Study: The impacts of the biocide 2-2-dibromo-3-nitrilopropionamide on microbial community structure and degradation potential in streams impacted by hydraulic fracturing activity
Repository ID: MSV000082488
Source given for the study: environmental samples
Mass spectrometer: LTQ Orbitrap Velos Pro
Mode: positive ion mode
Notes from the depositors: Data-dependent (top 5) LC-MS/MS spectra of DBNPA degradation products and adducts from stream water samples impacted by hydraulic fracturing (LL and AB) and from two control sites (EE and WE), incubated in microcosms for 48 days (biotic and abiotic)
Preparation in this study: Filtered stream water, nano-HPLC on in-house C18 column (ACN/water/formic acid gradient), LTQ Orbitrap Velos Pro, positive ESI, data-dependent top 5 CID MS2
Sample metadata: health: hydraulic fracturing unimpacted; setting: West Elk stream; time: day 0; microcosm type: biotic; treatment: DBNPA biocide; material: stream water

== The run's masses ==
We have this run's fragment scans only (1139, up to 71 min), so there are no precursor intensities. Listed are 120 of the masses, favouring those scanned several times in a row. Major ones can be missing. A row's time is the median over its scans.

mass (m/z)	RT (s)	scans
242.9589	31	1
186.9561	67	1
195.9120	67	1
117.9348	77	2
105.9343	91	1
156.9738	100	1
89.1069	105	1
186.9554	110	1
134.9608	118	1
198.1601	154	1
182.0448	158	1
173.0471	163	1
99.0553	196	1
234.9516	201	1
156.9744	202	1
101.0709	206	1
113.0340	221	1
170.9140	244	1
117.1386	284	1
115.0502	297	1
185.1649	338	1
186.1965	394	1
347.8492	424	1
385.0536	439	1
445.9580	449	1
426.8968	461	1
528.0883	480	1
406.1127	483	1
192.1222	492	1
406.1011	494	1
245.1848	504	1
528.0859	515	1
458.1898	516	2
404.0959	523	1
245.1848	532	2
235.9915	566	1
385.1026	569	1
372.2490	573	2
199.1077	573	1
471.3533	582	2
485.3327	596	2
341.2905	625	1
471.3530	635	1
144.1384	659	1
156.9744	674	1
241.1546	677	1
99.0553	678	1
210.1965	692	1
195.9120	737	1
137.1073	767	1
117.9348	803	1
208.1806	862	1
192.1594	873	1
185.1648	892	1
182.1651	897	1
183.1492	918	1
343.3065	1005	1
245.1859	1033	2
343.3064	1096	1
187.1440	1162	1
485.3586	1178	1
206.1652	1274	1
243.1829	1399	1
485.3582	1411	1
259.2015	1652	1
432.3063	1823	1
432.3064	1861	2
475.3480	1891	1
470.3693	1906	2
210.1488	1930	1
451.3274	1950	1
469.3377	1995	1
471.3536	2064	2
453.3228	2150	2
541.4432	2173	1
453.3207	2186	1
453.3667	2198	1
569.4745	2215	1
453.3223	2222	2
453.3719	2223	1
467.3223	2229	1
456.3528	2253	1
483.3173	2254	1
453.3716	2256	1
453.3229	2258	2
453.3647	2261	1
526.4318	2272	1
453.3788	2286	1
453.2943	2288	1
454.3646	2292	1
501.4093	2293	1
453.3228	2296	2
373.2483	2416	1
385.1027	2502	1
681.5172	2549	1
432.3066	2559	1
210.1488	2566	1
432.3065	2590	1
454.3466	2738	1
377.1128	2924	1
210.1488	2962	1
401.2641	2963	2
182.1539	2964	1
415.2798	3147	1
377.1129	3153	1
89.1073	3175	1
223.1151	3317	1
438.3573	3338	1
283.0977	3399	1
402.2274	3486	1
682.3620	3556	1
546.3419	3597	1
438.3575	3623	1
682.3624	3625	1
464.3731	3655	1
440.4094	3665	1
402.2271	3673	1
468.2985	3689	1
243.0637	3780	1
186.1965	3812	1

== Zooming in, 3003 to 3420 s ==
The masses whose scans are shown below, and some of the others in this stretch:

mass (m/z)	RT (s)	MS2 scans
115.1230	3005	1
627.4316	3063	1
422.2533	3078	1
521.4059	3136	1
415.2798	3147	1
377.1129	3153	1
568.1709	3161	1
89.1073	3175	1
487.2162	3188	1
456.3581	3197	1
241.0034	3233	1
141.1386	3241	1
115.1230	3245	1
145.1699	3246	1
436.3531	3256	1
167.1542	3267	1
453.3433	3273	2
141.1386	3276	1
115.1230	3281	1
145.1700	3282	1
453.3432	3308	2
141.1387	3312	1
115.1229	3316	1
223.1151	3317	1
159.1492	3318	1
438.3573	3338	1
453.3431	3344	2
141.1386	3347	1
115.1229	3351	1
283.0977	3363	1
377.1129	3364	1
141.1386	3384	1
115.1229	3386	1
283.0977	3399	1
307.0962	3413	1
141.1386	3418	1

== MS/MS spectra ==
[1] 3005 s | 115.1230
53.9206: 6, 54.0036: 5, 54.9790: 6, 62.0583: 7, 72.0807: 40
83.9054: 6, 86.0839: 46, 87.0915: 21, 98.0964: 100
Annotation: Ion C6H15N2+, likely [M+H]+ of C6H14N2; structure open.
Fragment ions:
98.0964: C6H12N+ (loss of NH3)
87.0915: C4H11N2+ (loss of C2H4)
72.0807: C4H10N+ (loss of C2H5N)

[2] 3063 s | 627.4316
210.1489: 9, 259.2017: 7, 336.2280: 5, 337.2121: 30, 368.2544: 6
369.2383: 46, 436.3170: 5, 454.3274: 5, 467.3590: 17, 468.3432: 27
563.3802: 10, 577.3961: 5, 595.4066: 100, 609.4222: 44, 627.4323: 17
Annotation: Ion C32H59N4O8+, likely [M+H]+ of C32H58N4O8; structure open. Likely class: Fatty Acyls.
Ranked candidates for C32H58N4O8 [M+H]+:
COC(=O)CCCCC(=O)NCCCCCCNC(=O)CCCCC(=O)NCCCCCCNC(=O)CCCCC(=O)OC (in silico) 15%
other 85%
Fragment ions:
627.4323: C32H59N4O8+ precursor
609.4222: C32H57N4O7+ (loss of H2O)
595.4066: C31H55N4O7+ (loss of CH4O)
577.3961: C31H53N4O6+
563.3802: C30H51N4O6+
468.3432: C25H46N3O5+ (loss of C7H13NO3)
454.3274: C24H44N3O5+ (loss of C8H15NO3)
436.3170: C24H42N3O4+ (loss of C8H17NO4)
369.2383: C19H33N2O5+
368.2544: C19H34N3O4+
337.2121: C18H29N2O4+
336.2280: C18H30N3O3+
259.2017: C13H27N2O3+
210.1489: C12H20NO2+

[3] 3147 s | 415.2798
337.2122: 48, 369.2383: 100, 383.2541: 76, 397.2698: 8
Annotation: Ion C21H39N2O6+, likely [M+H]+ of C21H38N2O6; structure open. Likely class: Fatty Acyls.
Fragment ions:
397.2698: C21H37N2O5+ (loss of H2O)
383.2541: C20H35N2O5+ (loss of CH4O)
369.2383: C19H33N2O5+ (loss of C2H6O)
337.2122: C18H29N2O4+

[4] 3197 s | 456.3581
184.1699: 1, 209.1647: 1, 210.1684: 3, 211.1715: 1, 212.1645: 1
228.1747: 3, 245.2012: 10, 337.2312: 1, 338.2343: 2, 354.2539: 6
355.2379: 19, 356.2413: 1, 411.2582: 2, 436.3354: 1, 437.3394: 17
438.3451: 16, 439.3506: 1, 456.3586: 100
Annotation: Ion formula probably C28H46N3O2+.
Fragment ions:
456.3586: C28H46N3O2+ precursor
438.3451: C28H44N3O+ (loss of H2O)
437.3394: C28H43N3O+•
355.2379: C22H31N2O2+ (loss of C6H15N)
354.2539: C22H32N3O+ (loss of C6H14O)
338.2343: C22H30N2O+•
245.2012: C16H25N2+
228.1747: C16H22N+
212.1645: C12H22NO2+
209.1647: C12H21N2O+
184.1699: C11H22NO+

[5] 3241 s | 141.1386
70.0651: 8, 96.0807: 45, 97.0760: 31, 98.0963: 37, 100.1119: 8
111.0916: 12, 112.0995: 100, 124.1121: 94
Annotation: Ion C8H17N2+, likely [M+H]+ of C8H16N2; structure open.
Fragment ions:
124.1121: C8H14N+ (loss of NH3)
111.0916: C6H11N2+ (loss of C2H6)
100.1119: C6H14N+ (loss of C2H3N)
98.0963: C6H12N+ (loss of C2H5N)
97.0760: C5H9N2+ (loss of C3H8)
96.0807: C6H10N+ (loss of C2H7N)
70.0651: C4H8N+ (loss of C4H9N)

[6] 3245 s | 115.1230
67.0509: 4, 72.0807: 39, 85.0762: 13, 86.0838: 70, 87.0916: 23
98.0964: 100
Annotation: Ion C6H15N2+, likely [M+H]+ of C6H14N2; structure open.
Fragment ions:
98.0964: C6H12N+ (loss of NH3)
87.0916: C4H11N2+ (loss of C2H4)
85.0762: C4H9N2+ (loss of C2H6)
72.0807: C4H10N+ (loss of C2H5N)

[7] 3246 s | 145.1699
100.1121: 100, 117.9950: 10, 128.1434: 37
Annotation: Ion C8H21N2+, likely [M+H]+ of C8H20N2; structure open. Likely class: Organonitrogen compounds.
Fragment ions:
128.1434: C8H18N+ (loss of NH3)
100.1121: C6H14N+ (loss of C2H7N)

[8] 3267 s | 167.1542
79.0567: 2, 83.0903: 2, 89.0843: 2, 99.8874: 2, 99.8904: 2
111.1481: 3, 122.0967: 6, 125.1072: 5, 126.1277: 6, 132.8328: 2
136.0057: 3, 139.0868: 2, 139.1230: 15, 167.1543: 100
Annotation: Ion formula probably C10H19N2+.
Fragment ions:
167.1543: C10H19N2+ precursor
139.1230: C8H15N2+ (loss of C2H4)
126.1277: C8H16N+ (loss of C2H3N)
125.1072: C7H13N2+ (loss of C3H6)
122.0967: C8H12N+ (loss of C2H7N)

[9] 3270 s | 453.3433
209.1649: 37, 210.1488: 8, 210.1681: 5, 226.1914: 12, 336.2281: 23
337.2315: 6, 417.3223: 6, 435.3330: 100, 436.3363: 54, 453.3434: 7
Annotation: Ion formula C24H45N4O4+; adduct and structure open. Likely class: Lactams.
Fragment ions:
453.3434: C24H45N4O4+ precursor
435.3330: C24H43N4O3+ (loss of H2O)
417.3223: C24H41N4O2+ (loss of 2 H2O)
336.2281: C18H30N3O3+ (loss of C6H15NO)
226.1914: C12H24N3O+
210.1488: C12H20NO2+
209.1649: C12H21N2O+

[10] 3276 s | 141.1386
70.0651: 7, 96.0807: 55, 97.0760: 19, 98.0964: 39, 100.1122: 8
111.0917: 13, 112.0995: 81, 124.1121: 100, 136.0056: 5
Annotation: Ion C8H17N2+, likely [M+H]+ of C8H16N2; structure open.
Fragment ions:
124.1121: C8H14N+ (loss of NH3)
111.0917: C6H11N2+ (loss of C2H6)
100.1122: C6H14N+ (loss of C2H3N)
98.0964: C6H12N+ (loss of C2H5N)
97.0760: C5H9N2+ (loss of C3H8)
96.0807: C6H10N+ (loss of C2H7N)
70.0651: C4H8N+ (loss of C4H9N)

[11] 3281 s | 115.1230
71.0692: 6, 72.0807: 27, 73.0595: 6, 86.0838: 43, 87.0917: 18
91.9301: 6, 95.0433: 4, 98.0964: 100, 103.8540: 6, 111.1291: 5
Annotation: Ion C6H15N2+, likely [M+H]+ of C6H14N2; structure open.
Fragment ions:
98.0964: C6H12N+ (loss of NH3)
87.0917: C4H11N2+ (loss of C2H4)
72.0807: C4H10N+ (loss of C2H5N)

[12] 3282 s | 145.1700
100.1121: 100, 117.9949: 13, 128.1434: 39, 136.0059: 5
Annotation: Ion C8H21N2+, likely [M+H]+ of C8H20N2; structure open. Likely class: Organonitrogen compounds.
Fragment ions:
128.1434: C8H18N+ (loss of NH3)
100.1121: C6H14N+ (loss of C2H7N)

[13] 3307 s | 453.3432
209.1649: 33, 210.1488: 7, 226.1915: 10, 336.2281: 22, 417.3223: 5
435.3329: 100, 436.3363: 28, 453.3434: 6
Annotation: Ion formula C24H45N4O4+; adduct and structure open. Likely class: Lactams.
Fragment ions:
453.3434: C24H45N4O4+ precursor
435.3329: C24H43N4O3+ (loss of H2O)
417.3223: C24H41N4O2+ (loss of 2 H2O)
336.2281: C18H30N3O3+ (loss of C6H15NO)
226.1915: C12H24N3O+
210.1488: C12H20NO2+
209.1649: C12H21N2O+

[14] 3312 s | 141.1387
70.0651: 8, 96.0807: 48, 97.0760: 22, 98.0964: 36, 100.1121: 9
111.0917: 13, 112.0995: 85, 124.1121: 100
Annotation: Ion C8H17N2+, likely [M+H]+ of C8H16N2; structure open.
Fragment ions:
124.1121: C8H14N+ (loss of NH3)
111.0917: C6H11N2+ (loss of C2H6)
100.1121: C6H14N+ (loss of C2H3N)
98.0964: C6H12N+ (loss of C2H5N)
97.0760: C5H9N2+ (loss of C3H8)
96.0807: C6H10N+ (loss of C2H7N)
70.0651: C4H8N+ (loss of C4H9N)

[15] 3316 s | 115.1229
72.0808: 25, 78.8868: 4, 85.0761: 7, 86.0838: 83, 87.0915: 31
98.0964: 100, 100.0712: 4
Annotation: Ion formula C6H15N2+; adduct and structure open.
Fragment ions:
98.0964: C6H12N+ (loss of NH3)
87.0915: C4H11N2+ (loss of C2H4)
85.0761: C4H9N2+ (loss of C2H6)
72.0808: C4H10N+ (loss of C2H5N)

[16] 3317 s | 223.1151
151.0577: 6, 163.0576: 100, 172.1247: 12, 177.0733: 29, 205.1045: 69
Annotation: Ion C13H19OS+, likely [M+H]+ of C13H18OS; structure open. Likely class: Thiophenols.
Fragment ions:
205.1045: C13H17S+ (loss of H2O)
177.0733: C11H13S+ (loss of C2H6O)
172.1247: C13H16+•
163.0576: C10H11S+ (loss of C3H8O)
151.0577: C9H11S+ (loss of C4H8O)

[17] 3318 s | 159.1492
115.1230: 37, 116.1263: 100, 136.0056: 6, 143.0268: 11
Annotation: Ion C8H19N2O+, likely [M+H]+ of C8H18N2O; structure open. Some main peaks are unassigned, so the spectrum may be mixed.

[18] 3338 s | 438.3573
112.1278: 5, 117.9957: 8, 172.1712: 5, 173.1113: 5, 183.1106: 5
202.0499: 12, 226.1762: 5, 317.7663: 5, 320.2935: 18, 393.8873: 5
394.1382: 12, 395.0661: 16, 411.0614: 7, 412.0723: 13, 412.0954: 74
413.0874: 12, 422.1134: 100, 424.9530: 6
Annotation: Ion formula probably C26H48NO4+. Some main peaks are unassigned, so the spectrum may be mixed.

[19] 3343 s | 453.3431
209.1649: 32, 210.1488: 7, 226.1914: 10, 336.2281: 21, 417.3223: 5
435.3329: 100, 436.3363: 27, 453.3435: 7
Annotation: Ion formula C24H45N4O4+; adduct and structure open. Likely class: Lactams.
Fragment ions:
453.3435: C24H45N4O4+ precursor
435.3329: C24H43N4O3+ (loss of H2O)
417.3223: C24H41N4O2+ (loss of 2 H2O)
336.2281: C18H30N3O3+ (loss of C6H15NO)
226.1914: C12H24N3O+
210.1488: C12H20NO2+
209.1649: C12H21N2O+

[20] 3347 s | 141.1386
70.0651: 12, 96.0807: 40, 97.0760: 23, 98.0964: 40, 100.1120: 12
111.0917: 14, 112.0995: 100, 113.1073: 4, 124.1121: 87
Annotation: Ion C8H17N2+, likely [M+H]+ of C8H16N2; structure open.
Fragment ions:
124.1121: C8H14N+ (loss of NH3)
113.1073: C6H13N2+ (loss of C2H4)
111.0917: C6H11N2+ (loss of C2H6)
100.1120: C6H14N+ (loss of C2H3N)
98.0964: C6H12N+ (loss of C2H5N)
97.0760: C5H9N2+ (loss of C3H8)
96.0807: C6H10N+ (loss of C2H7N)
70.0651: C4H8N+ (loss of C4H9N)

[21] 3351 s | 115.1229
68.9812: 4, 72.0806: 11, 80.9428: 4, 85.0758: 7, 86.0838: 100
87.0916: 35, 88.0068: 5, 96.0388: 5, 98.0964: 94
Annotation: Ion C6H15N2+, likely [M+H]+ of C6H14N2; structure open.
Fragment ions:
98.0964: C6H12N+ (loss of NH3)
87.0916: C4H11N2+ (loss of C2H4)
85.0758: C4H9N2+ (loss of C2H6)
72.0806: C4H10N+ (loss of C2H5N)

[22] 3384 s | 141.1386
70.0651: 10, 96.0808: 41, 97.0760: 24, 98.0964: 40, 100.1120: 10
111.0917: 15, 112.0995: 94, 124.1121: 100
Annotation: Ion C8H17N2+, likely [M+H]+ of C8H16N2; structure open.
Fragment ions:
124.1121: C8H14N+ (loss of NH3)
111.0917: C6H11N2+ (loss of C2H6)
100.1120: C6H14N+ (loss of C2H3N)
98.0964: C6H12N+ (loss of C2H5N)
97.0760: C5H9N2+ (loss of C3H8)
96.0808: C6H10N+ (loss of C2H7N)
70.0651: C4H8N+ (loss of C4H9N)

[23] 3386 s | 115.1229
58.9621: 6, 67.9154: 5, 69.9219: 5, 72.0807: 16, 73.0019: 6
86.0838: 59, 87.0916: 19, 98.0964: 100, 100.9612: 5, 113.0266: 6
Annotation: Ion C6H15N2+, likely [M+H]+ of C6H14N2; structure open.
Fragment ions:
98.0964: C6H12N+ (loss of NH3)
87.0916: C4H11N2+ (loss of C2H4)
72.0807: C4H10N+ (loss of C2H5N)

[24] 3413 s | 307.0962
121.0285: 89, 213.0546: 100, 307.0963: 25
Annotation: Ion formula probably C19H15O4+.
Ranked candidates for C19H14O4 [M+H]+:
Cc1ccc2occ(C=CC(=O)c3ccccc3O)c(=O)c2c1 17%
O=C(c1ccc(O)cc1)c1ccc(O)c(-c2ccc(O)cc2)c1 4%
other 79%
Fragment ions:
307.0963: C19H15O4+ precursor
213.0546: C13H9O3+ (loss of C6H6O)
121.0285: C7H5O2+ (loss of C12H10O2)

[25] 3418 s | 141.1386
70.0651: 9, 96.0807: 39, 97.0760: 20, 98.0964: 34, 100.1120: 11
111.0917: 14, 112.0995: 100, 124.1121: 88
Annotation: Ion C8H17N2+, likely [M+H]+ of C8H16N2; structure open.
Fragment ions:
124.1121: C8H14N+ (loss of NH3)
111.0917: C6H11N2+ (loss of C2H6)
100.1120: C6H14N+ (loss of C2H3N)
98.0964: C6H12N+ (loss of C2H5N)
97.0760: C5H9N2+ (loss of C3H8)
96.0807: C6H10N+ (loss of C2H7N)
70.0651: C4H8N+ (loss of C4H9N)

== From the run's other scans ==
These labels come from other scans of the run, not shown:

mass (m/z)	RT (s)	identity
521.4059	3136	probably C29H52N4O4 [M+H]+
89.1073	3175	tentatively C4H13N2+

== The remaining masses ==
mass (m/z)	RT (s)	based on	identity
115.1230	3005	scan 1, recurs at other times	probably C6H14N2 [M+H]+ (perhaps background, or a peak's tail)
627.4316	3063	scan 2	probably C32H58N4O8 [M+H]+
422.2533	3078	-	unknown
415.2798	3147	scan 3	probably C21H38N2O6 [M+H]+
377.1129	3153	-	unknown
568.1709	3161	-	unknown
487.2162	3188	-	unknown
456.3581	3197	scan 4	tentatively C28H46N3O2+
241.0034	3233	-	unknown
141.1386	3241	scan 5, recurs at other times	probably C8H16N2 [M+H]+ (perhaps background, or a peak's tail)
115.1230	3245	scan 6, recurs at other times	probably C6H14N2 [M+H]+ (perhaps background, or a peak's tail)
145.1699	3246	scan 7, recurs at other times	probably C8H20N2 [M+H]+ (perhaps background, or a peak's tail)
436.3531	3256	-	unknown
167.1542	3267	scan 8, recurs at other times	tentatively C10H19N2+ (perhaps background, or a peak's tail)
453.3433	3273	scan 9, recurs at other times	C24H45N4O4+ (perhaps background, or a peak's tail)
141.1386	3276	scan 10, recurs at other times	probably C8H16N2 [M+H]+ (perhaps background, or a peak's tail)
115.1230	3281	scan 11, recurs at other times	probably C6H14N2 [M+H]+ (perhaps background, or a peak's tail)
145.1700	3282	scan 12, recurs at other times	probably C8H20N2 [M+H]+ (perhaps background, or a peak's tail)
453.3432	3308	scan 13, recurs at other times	C24H45N4O4+ (perhaps background, or a peak's tail)
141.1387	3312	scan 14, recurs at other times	probably C8H16N2 [M+H]+ (perhaps background, or a peak's tail)
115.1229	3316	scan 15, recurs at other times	C6H15N2+ (perhaps background, or a peak's tail)
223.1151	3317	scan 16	probably C13H18OS [M+H]+
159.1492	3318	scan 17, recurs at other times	probably C8H18N2O [M+H]+ (the spectrum may be mixed) (perhaps background, or a peak's tail)
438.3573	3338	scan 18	tentatively C26H48NO4+ (the spectrum may be mixed)
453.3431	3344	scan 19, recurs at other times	C24H45N4O4+ (perhaps background, or a peak's tail)
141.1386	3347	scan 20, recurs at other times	probably C8H16N2 [M+H]+ (perhaps background, or a peak's tail)
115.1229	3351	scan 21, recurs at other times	probably C6H14N2 [M+H]+ (perhaps background, or a peak's tail)
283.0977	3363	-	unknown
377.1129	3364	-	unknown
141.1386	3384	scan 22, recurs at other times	probably C8H16N2 [M+H]+ (perhaps background, or a peak's tail)
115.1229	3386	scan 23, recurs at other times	probably C6H14N2 [M+H]+ (perhaps background, or a peak's tail)
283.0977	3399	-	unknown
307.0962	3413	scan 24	tentatively C19H15O4+
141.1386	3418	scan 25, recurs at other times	probably C8H16N2 [M+H]+ (perhaps background, or a peak's tail)